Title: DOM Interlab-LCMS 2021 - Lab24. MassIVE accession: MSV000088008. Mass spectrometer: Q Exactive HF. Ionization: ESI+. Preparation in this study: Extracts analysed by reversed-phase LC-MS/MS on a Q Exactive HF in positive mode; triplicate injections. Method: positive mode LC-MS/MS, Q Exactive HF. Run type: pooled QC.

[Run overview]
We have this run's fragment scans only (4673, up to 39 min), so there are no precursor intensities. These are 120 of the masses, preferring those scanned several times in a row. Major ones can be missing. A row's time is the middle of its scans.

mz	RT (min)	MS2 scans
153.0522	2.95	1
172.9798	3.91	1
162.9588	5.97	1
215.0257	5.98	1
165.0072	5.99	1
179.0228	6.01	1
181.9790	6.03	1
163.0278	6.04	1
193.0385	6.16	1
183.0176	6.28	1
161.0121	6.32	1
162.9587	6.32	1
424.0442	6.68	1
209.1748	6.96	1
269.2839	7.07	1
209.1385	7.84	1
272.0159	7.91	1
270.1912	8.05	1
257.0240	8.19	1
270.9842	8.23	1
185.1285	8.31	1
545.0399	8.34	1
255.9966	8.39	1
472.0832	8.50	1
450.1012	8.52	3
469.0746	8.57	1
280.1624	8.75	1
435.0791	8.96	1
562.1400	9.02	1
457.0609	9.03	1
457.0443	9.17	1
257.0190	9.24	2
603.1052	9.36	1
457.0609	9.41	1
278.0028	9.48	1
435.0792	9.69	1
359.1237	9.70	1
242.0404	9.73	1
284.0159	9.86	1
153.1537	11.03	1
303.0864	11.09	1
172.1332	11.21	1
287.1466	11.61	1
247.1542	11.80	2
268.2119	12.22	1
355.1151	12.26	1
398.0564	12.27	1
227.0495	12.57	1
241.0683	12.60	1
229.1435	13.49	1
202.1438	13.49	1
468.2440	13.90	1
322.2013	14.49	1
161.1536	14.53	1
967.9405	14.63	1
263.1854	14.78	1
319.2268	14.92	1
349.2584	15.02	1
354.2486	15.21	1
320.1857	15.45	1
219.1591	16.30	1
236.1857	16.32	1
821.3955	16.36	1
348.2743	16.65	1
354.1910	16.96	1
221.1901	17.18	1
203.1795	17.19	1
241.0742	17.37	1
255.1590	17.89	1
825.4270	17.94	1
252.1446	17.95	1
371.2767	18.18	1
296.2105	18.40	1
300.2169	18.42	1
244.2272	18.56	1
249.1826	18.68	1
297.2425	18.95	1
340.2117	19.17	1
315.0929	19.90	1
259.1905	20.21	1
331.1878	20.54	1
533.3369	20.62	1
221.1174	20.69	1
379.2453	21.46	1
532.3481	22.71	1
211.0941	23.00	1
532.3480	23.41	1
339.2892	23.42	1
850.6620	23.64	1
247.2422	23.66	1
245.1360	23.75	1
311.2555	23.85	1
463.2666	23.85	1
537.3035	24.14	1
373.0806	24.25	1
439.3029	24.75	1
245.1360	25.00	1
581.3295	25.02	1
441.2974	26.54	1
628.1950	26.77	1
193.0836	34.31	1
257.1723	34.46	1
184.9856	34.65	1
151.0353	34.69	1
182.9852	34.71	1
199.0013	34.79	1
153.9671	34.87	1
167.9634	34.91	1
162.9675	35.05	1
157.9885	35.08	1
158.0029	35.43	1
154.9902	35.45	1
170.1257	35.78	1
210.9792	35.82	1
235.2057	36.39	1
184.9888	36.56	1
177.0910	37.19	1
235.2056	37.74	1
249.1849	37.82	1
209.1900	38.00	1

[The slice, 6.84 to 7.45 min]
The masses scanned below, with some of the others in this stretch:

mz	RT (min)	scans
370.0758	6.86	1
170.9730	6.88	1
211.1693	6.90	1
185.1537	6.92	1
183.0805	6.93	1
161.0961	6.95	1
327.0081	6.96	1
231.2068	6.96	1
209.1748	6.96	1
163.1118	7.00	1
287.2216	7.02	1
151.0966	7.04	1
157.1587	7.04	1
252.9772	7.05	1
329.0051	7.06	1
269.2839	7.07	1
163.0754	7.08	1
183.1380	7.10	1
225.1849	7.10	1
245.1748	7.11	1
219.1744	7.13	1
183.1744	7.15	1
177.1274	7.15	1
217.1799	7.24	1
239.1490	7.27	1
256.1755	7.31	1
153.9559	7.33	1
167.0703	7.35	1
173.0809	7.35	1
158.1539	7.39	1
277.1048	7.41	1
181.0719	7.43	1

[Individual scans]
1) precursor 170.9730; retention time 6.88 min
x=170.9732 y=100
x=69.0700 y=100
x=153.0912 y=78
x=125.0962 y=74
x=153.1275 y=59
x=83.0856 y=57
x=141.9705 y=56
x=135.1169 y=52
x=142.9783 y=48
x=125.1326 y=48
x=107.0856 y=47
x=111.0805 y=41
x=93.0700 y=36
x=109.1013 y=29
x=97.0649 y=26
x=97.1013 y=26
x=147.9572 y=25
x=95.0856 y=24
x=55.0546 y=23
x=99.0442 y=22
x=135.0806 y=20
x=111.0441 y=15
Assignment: Losses from the precursor: CO to 142.9783.

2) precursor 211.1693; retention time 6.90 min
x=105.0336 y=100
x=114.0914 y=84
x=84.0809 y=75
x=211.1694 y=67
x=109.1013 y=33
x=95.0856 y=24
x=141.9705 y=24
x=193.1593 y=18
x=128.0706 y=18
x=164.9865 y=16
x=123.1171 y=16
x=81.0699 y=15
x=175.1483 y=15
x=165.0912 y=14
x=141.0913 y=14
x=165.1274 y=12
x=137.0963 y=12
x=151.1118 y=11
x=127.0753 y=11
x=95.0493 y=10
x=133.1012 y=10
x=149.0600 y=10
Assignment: Losses from the precursor: H2O to 193.1593, 2 H2O to 175.1483, C2H6O to 165.1274. Low-mass fragments fit 165.1274 C11H17O+, 151.1118 C10H15O+, 141.0913 C8H13O2+, 137.0963 C9H13O+, 127.0753 C7H11O2+, 123.1171 C9H15+, 109.1013 C8H13+, 95.0856 C7H11+, 95.0493 C6H7O+, 81.0699 C6H9+.

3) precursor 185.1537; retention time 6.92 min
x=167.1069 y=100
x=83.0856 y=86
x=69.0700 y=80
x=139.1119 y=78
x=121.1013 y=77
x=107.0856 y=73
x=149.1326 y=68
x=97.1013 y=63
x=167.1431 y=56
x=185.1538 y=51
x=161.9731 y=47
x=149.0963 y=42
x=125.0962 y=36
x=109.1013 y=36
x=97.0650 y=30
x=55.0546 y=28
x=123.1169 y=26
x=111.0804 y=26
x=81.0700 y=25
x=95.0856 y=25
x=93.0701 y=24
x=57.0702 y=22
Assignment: The ion is C11H21O2+.
Fragment ions: 185.1538 C11H21O2+ precursor; 167.1431 C11H19O+ (H2O lost); 149.1326 C11H17+ (2 H2O lost); 139.1119 C9H15O+ (C2H6O lost); 125.0962 C8H13O+ (C3H8O lost); 123.1169 C9H15+ (C2H6O2 lost); 121.1013 C9H13+; 111.0804 C7H11O+ (C4H10O lost); 109.1013 C8H13+ (C3H8O2 lost); 107.0856 C8H11+; 97.1013 C7H13+ (C4H8O2 lost); 97.0650 C6H9O+ (C5H12O lost); 95.0856 C7H11+ (C4H10O2 lost); 93.0701 C7H9+; 83.0856 C6H11+; 81.0700 C6H9+; 69.0700 C5H9+; 57.0702 C4H9+; 55.0546 C4H7+

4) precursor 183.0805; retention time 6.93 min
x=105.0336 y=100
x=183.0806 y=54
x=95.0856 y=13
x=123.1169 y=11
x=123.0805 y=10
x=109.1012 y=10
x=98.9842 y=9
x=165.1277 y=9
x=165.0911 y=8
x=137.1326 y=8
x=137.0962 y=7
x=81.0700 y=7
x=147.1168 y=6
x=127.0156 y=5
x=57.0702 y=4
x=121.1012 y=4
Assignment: Tentatively Benzophenone, O=C(c1ccccc1)c1ccccc1 or a related isomer (C13H10O, [M+H]+).
Fragment ions: 183.0806 C13H11O+ precursor; 105.0336 C7H5O+ (C6H6 lost)
Candidates for C13H10O [M+H]+, with the chance of each: Benzophenone, O=C(c1ccccc1)c1ccccc1: 43%; none of these: 57%

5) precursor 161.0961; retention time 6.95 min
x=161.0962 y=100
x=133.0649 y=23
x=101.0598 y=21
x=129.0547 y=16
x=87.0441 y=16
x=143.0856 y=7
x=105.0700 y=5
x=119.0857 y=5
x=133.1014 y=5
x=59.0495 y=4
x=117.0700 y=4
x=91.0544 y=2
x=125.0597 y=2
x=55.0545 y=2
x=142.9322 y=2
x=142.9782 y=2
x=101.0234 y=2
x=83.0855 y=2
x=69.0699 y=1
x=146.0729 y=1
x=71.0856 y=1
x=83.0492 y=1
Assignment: The ion is C11H13O+.

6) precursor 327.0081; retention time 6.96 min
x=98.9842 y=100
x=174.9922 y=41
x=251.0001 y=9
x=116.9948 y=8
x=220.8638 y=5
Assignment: Best ion formula, uncertain: C9H19Cl3O4P+.
Candidates for C9H18Cl3O4P [M+H]+, with the chance of each: Tris(2-chloropropyl) phosphate, CC(Cl)COP(=O)(OCC(C)Cl)OCC(C)Cl: 19%; Tris(1-chloro-2-propyl)phosphate, CC(CCl)OP(=O)(OC(C)CCl)OC(C)CCl: 17%; bis(1-chloropropan-2-yl) 2-chloropropyl phosphate, CC(Cl)COP(=O)(OC(C)CCl)OC(C)CCl: 6%; 1-chloropropan-2-yl bis(2-chloropropyl) phosphate, CC(Cl)COP(=O)(OCC(C)Cl)OC(C)CCl: 4%; Tris(3-chloropropyl) phosphate, O=P(OCCCCl)(OCCCCl)OCCCCl: 4%; none of these: 50%

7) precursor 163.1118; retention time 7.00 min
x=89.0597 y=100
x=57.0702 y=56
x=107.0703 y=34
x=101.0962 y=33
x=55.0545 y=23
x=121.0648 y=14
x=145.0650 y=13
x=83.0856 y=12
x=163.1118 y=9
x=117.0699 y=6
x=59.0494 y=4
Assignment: The ion is C11H15O+.

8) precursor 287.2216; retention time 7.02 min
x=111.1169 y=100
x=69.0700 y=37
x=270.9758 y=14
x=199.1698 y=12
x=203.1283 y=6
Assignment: [M+H]+ of C16H30O4; probably 2,2,4-Trimethyl-1,3-pentadienol diisobutyrate, CC(C)C(=O)OCC(C)(C)C(OC(=O)C(C)C)C(C)C or a near isomer. Likely class: Carboxylic acids and derivatives.
Fragment ions: 203.1283 C10H19O4+ (C6H12 lost); 199.1698 C12H23O2+ (C4H8O2 lost); 111.1169 C8H15+; 69.0700 C5H9+
Candidates for C16H30O4 [M+H]+, with the chance of each: 2,2,4-Trimethyl-1,3-pentadienol diisobutyrate, CC(C)C(=O)OCC(C)(C)C(OC(=O)C(C)C)C(C)C: 45%; none of these: 55%

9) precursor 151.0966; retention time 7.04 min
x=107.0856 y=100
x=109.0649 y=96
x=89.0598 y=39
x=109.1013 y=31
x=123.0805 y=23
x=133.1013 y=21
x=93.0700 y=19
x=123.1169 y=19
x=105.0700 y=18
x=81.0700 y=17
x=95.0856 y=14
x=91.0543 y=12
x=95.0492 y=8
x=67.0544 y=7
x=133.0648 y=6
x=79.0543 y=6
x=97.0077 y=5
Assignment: Likely formula C6H14O4 ([M+H]+, ion C6H15O4+). Much of the strong signal is not assigned to this ion.

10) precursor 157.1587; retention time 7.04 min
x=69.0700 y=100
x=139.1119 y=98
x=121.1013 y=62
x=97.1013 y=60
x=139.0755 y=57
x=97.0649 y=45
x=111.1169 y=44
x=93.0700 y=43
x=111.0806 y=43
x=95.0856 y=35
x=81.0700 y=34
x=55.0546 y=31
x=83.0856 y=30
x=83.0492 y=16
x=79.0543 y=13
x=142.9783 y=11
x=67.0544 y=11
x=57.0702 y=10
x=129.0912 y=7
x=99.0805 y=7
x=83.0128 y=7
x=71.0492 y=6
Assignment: Likely formula C10H20O ([M+H]+, ion C10H21O+).

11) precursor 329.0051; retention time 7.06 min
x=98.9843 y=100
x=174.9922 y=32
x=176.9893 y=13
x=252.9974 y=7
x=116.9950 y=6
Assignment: Best ion formula, uncertain: C9H19Cl3O4P+. The selected precursor is its M+2 isotope peak.

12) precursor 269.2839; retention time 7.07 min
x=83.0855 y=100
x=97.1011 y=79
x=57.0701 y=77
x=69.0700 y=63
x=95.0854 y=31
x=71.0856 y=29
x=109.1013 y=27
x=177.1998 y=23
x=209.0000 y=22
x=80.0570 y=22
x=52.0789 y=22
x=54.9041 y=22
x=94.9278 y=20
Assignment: Tentatively the lipid FOH 18:1 (C18H36O, [M+H]+).
Fragment ions: 109.1013 C8H13+; 97.1011 C7H13+; 95.0854 C7H11+; 83.0855 C6H11+; 71.0856 C5H11+; 69.0700 C5H9+; 57.0701 C4H9+

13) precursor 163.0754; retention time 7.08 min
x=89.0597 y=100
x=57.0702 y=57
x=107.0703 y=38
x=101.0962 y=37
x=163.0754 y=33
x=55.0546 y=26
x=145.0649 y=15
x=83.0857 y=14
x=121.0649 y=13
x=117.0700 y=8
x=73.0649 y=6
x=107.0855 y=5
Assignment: The ion is C10H11O2+.

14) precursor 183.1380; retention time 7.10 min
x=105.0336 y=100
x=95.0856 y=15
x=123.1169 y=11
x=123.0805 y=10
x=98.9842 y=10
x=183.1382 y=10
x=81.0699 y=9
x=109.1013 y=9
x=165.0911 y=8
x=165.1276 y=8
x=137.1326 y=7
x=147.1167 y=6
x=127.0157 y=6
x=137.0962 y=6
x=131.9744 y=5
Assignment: Likely formula C11H18O2 ([M+H]+, ion C11H19O2+). Much of the strong signal is not assigned to this ion.

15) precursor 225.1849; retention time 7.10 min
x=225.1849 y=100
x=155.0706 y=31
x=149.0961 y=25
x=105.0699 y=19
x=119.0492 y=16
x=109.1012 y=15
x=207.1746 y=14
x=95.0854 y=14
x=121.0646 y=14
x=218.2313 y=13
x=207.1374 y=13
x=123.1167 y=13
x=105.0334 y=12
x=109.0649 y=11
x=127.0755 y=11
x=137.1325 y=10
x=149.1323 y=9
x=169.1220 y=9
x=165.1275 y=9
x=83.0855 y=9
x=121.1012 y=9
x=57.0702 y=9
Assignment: The ion is C14H25O2+.
Fragment ions: 225.1849 C14H25O2+ precursor; 207.1746 C14H23O+ (H2O lost); 169.1220 C10H17O2+ (C4H8 lost); 165.1275 C11H17O+ (C3H8O lost); 149.1323 C11H17+ (C3H8O2 lost); 137.1325 C10H17+ (C4H8O2 lost); 127.0755 C7H11O2+ (C7H14 lost); 123.1167 C9H15+; 121.1012 C9H13+; 121.0646 C8H9O+; 109.1012 C8H13+; 109.0649 C7H9O+; 105.0699 C8H9+; 95.0854 C7H11+; 83.0855 C6H11+; 57.0702 C4H9+

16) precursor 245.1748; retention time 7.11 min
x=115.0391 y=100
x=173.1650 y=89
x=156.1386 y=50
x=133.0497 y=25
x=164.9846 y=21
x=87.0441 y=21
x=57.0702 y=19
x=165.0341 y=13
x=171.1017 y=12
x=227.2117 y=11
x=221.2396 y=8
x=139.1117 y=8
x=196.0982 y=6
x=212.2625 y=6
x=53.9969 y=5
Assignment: Likely formula C13H24O4 ([M+H]+, ion C13H25O4+).

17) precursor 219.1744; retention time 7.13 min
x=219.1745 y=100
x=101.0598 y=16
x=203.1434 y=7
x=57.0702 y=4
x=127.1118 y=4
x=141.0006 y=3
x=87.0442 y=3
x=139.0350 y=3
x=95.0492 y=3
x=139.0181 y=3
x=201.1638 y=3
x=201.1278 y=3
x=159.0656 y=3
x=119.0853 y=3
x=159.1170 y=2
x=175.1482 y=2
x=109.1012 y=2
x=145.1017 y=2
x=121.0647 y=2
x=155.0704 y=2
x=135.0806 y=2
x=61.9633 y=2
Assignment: Likely formula C15H22O ([M+H]+, ion C15H23O+).

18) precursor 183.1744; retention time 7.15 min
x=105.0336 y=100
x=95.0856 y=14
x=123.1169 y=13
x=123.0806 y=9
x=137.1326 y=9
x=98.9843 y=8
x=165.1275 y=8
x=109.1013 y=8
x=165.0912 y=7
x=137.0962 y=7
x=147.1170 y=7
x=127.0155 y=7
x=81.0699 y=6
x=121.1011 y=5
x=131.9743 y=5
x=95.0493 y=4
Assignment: Likely formula C12H22O ([M+H]+, ion C12H23O+). Much of the strong signal is not assigned to this ion.

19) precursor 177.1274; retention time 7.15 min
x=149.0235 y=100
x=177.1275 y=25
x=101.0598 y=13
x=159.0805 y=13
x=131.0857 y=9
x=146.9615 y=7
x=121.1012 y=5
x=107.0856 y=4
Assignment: Best ion formula, uncertain: C12H17O+. Another ion of the same compound would help confirm this. Much of the strong signal is not assigned to this ion.

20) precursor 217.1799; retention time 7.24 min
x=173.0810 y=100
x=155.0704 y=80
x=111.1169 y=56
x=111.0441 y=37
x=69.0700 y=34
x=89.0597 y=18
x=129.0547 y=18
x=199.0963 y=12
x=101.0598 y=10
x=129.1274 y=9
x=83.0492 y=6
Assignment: Likely formula C12H24O3 ([M+H]+, ion C12H25O3+).

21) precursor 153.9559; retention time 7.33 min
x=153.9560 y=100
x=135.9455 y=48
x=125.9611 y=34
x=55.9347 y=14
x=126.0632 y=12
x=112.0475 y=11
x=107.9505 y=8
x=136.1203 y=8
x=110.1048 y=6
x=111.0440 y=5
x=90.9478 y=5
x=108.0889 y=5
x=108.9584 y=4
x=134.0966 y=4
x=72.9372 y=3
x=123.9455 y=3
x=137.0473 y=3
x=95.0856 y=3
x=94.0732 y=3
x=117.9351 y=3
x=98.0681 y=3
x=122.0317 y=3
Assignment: Likely iron adduct ion: FeCH6O5+.

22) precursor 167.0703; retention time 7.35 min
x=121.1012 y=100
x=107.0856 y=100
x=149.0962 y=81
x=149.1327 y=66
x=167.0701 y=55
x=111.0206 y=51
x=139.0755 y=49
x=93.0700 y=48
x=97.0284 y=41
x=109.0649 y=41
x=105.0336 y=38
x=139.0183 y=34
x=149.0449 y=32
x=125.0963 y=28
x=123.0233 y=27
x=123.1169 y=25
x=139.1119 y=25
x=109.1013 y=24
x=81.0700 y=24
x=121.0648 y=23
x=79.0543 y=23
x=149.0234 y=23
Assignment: Likely formula C9H10O3 ([M+H]+, ion C9H11O3+).
Fragment ions: 167.0701 C9H11O3+ precursor; 139.0755 C8H11O2+ (CO lost); 121.0648 C8H9O+ (CH2O2 lost); 109.0649 C7H9O+ (C2H2O2 lost); 105.0336 C7H5O+ (C2H6O2 lost); 97.0284 C5H5O2+ (C4H6O lost); 93.0700 C7H9+ (C2H2O3 lost); 81.0700 C6H9+ (C3H2O3 lost); 79.0543 C6H7+ (C3H4O3 lost)
Candidates for C9H10O3 [M+H]+, with the chance of each: 3-phenyllactic acid, O=C(O)C(O)Cc1ccccc1: 5%; COC(C(=O)O)c1ccccc1: 5%; none of these: 90%

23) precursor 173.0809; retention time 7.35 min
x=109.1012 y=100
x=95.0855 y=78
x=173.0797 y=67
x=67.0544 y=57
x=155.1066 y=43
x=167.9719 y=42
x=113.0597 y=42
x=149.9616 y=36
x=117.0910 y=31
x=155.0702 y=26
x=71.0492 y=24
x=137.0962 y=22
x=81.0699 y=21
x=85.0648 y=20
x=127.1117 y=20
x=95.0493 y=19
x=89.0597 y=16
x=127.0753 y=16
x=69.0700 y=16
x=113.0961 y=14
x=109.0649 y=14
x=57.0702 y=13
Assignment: The ion is C8H13O4+.
Fragment ions: 173.0797 C8H13O4+ precursor; 155.0702 C8H11O3+ (H2O lost); 127.0753 C7H11O2+ (CH2O2 lost); 117.0910 C6H13O2+ (C2O2 lost); 113.0597 C6H9O2+ (C2H4O2 lost); 109.0649 C7H9O+ (CH2O2 + H2O lost); 95.0855 C7H11+ (CH2O4 lost); 95.0493 C6H7O+ (C2H6O3 lost); 89.0597 C4H9O2+ (C4H4O2 lost); 85.0648 C5H9O+ (C3H4O3 lost); 81.0699 C6H9+ (C2H4O4 lost); 71.0492 C4H7O+; 69.0700 C5H9+; 67.0544 C5H7+; 57.0702 C4H9+

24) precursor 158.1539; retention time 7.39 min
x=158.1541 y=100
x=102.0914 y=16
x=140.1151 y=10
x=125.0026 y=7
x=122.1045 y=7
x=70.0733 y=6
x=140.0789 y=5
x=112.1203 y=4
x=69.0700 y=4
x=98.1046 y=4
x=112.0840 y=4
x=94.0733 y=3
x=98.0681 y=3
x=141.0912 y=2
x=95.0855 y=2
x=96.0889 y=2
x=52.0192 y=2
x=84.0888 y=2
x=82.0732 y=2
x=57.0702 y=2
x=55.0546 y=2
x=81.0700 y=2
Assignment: Likely formula C9H19NO ([M+H]+, ion C9H20NO+).

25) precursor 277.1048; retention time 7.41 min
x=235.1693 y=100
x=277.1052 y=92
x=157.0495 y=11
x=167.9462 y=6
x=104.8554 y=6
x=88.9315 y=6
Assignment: Best ion formula, uncertain: C10H22KO6+. Another ion of the same compound would help confirm this.

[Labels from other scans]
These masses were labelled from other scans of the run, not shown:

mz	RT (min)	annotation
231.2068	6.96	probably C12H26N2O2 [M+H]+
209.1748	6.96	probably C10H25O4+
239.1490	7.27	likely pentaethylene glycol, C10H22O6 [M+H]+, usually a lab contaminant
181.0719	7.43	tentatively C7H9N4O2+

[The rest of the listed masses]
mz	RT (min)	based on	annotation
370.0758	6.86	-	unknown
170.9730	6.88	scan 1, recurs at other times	unknown (perhaps background, or a peak's tail)
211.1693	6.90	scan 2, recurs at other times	unknown (perhaps background, or a peak's tail)
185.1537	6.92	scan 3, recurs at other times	C11H21O2+ (perhaps background, or a peak's tail)
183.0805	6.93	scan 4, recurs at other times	tentatively Benzophenone or an isomer, C13H10O [M+H]+, usually a lab contaminant (perhaps background, or a peak's tail)
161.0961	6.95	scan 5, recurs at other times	probably C11H13O+ (perhaps background, or a peak's tail)
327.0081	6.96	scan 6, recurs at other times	tentatively C9H19Cl3O4P+ (perhaps background, or a peak's tail)
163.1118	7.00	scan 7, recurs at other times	probably C11H15O+ (perhaps background, or a peak's tail)
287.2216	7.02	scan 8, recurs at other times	likely 2,2,4-Trimethyl-1,3-pentadienol diisobutyrate or an isomer, C16H30O4 [M+H]+, usually a lab contaminant (perhaps background, or a peak's tail)
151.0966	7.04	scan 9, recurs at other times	probably C6H14O4 [M+H]+ (the spectrum may be mixed) (perhaps background, or a peak's tail)
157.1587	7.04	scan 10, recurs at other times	probably C10H20O [M+H]+ (perhaps background, or a peak's tail)
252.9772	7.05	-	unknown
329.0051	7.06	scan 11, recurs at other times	perhaps an isotope peak of C9H19Cl3O4P+ (perhaps background, or a peak's tail)
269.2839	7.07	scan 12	tentatively FOH 18:1, C18H36O [M+H]+
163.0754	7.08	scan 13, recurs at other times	probably C10H11O2+ (perhaps background, or a peak's tail)
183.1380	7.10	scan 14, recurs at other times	probably C11H18O2 [M+H]+ (the spectrum may be mixed) (perhaps background, or a peak's tail)
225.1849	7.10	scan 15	C14H25O2+
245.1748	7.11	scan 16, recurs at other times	probably C13H24O4 [M+H]+ (perhaps background, or a peak's tail)
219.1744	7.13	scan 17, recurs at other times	probably C15H22O [M+H]+ (perhaps background, or a peak's tail)
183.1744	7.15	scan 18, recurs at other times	probably C12H22O [M+H]+ (the spectrum may be mixed) (perhaps background, or a peak's tail)
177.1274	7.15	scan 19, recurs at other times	tentatively C12H17O+ (the spectrum may be mixed) (perhaps background, or a peak's tail)
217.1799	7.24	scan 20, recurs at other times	probably C12H24O3 [M+H]+ (perhaps background, or a peak's tail)
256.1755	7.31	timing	probably [M+NH4]+ of the molecule that gives 239.1490 (likely pentaethylene glycol), usually a lab contaminant
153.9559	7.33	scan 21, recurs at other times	probably an iron adduct ion (perhaps background, or a peak's tail)
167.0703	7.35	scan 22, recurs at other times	probably C9H10O3 [M+H]+ (perhaps background, or a peak's tail)
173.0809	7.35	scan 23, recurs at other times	C8H13O4+ (perhaps background, or a peak's tail)
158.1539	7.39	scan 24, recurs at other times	probably C9H19NO [M+H]+ (perhaps background, or a peak's tail)
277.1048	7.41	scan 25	tentatively C10H22KO6+

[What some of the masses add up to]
- At 7.27 min, 2 masses probably come from one molecule, likely pentaethylene glycol (C10H22O6), usually a lab contaminant: 239.1490 [M+H]+ and 256.1755 [M+NH4]+.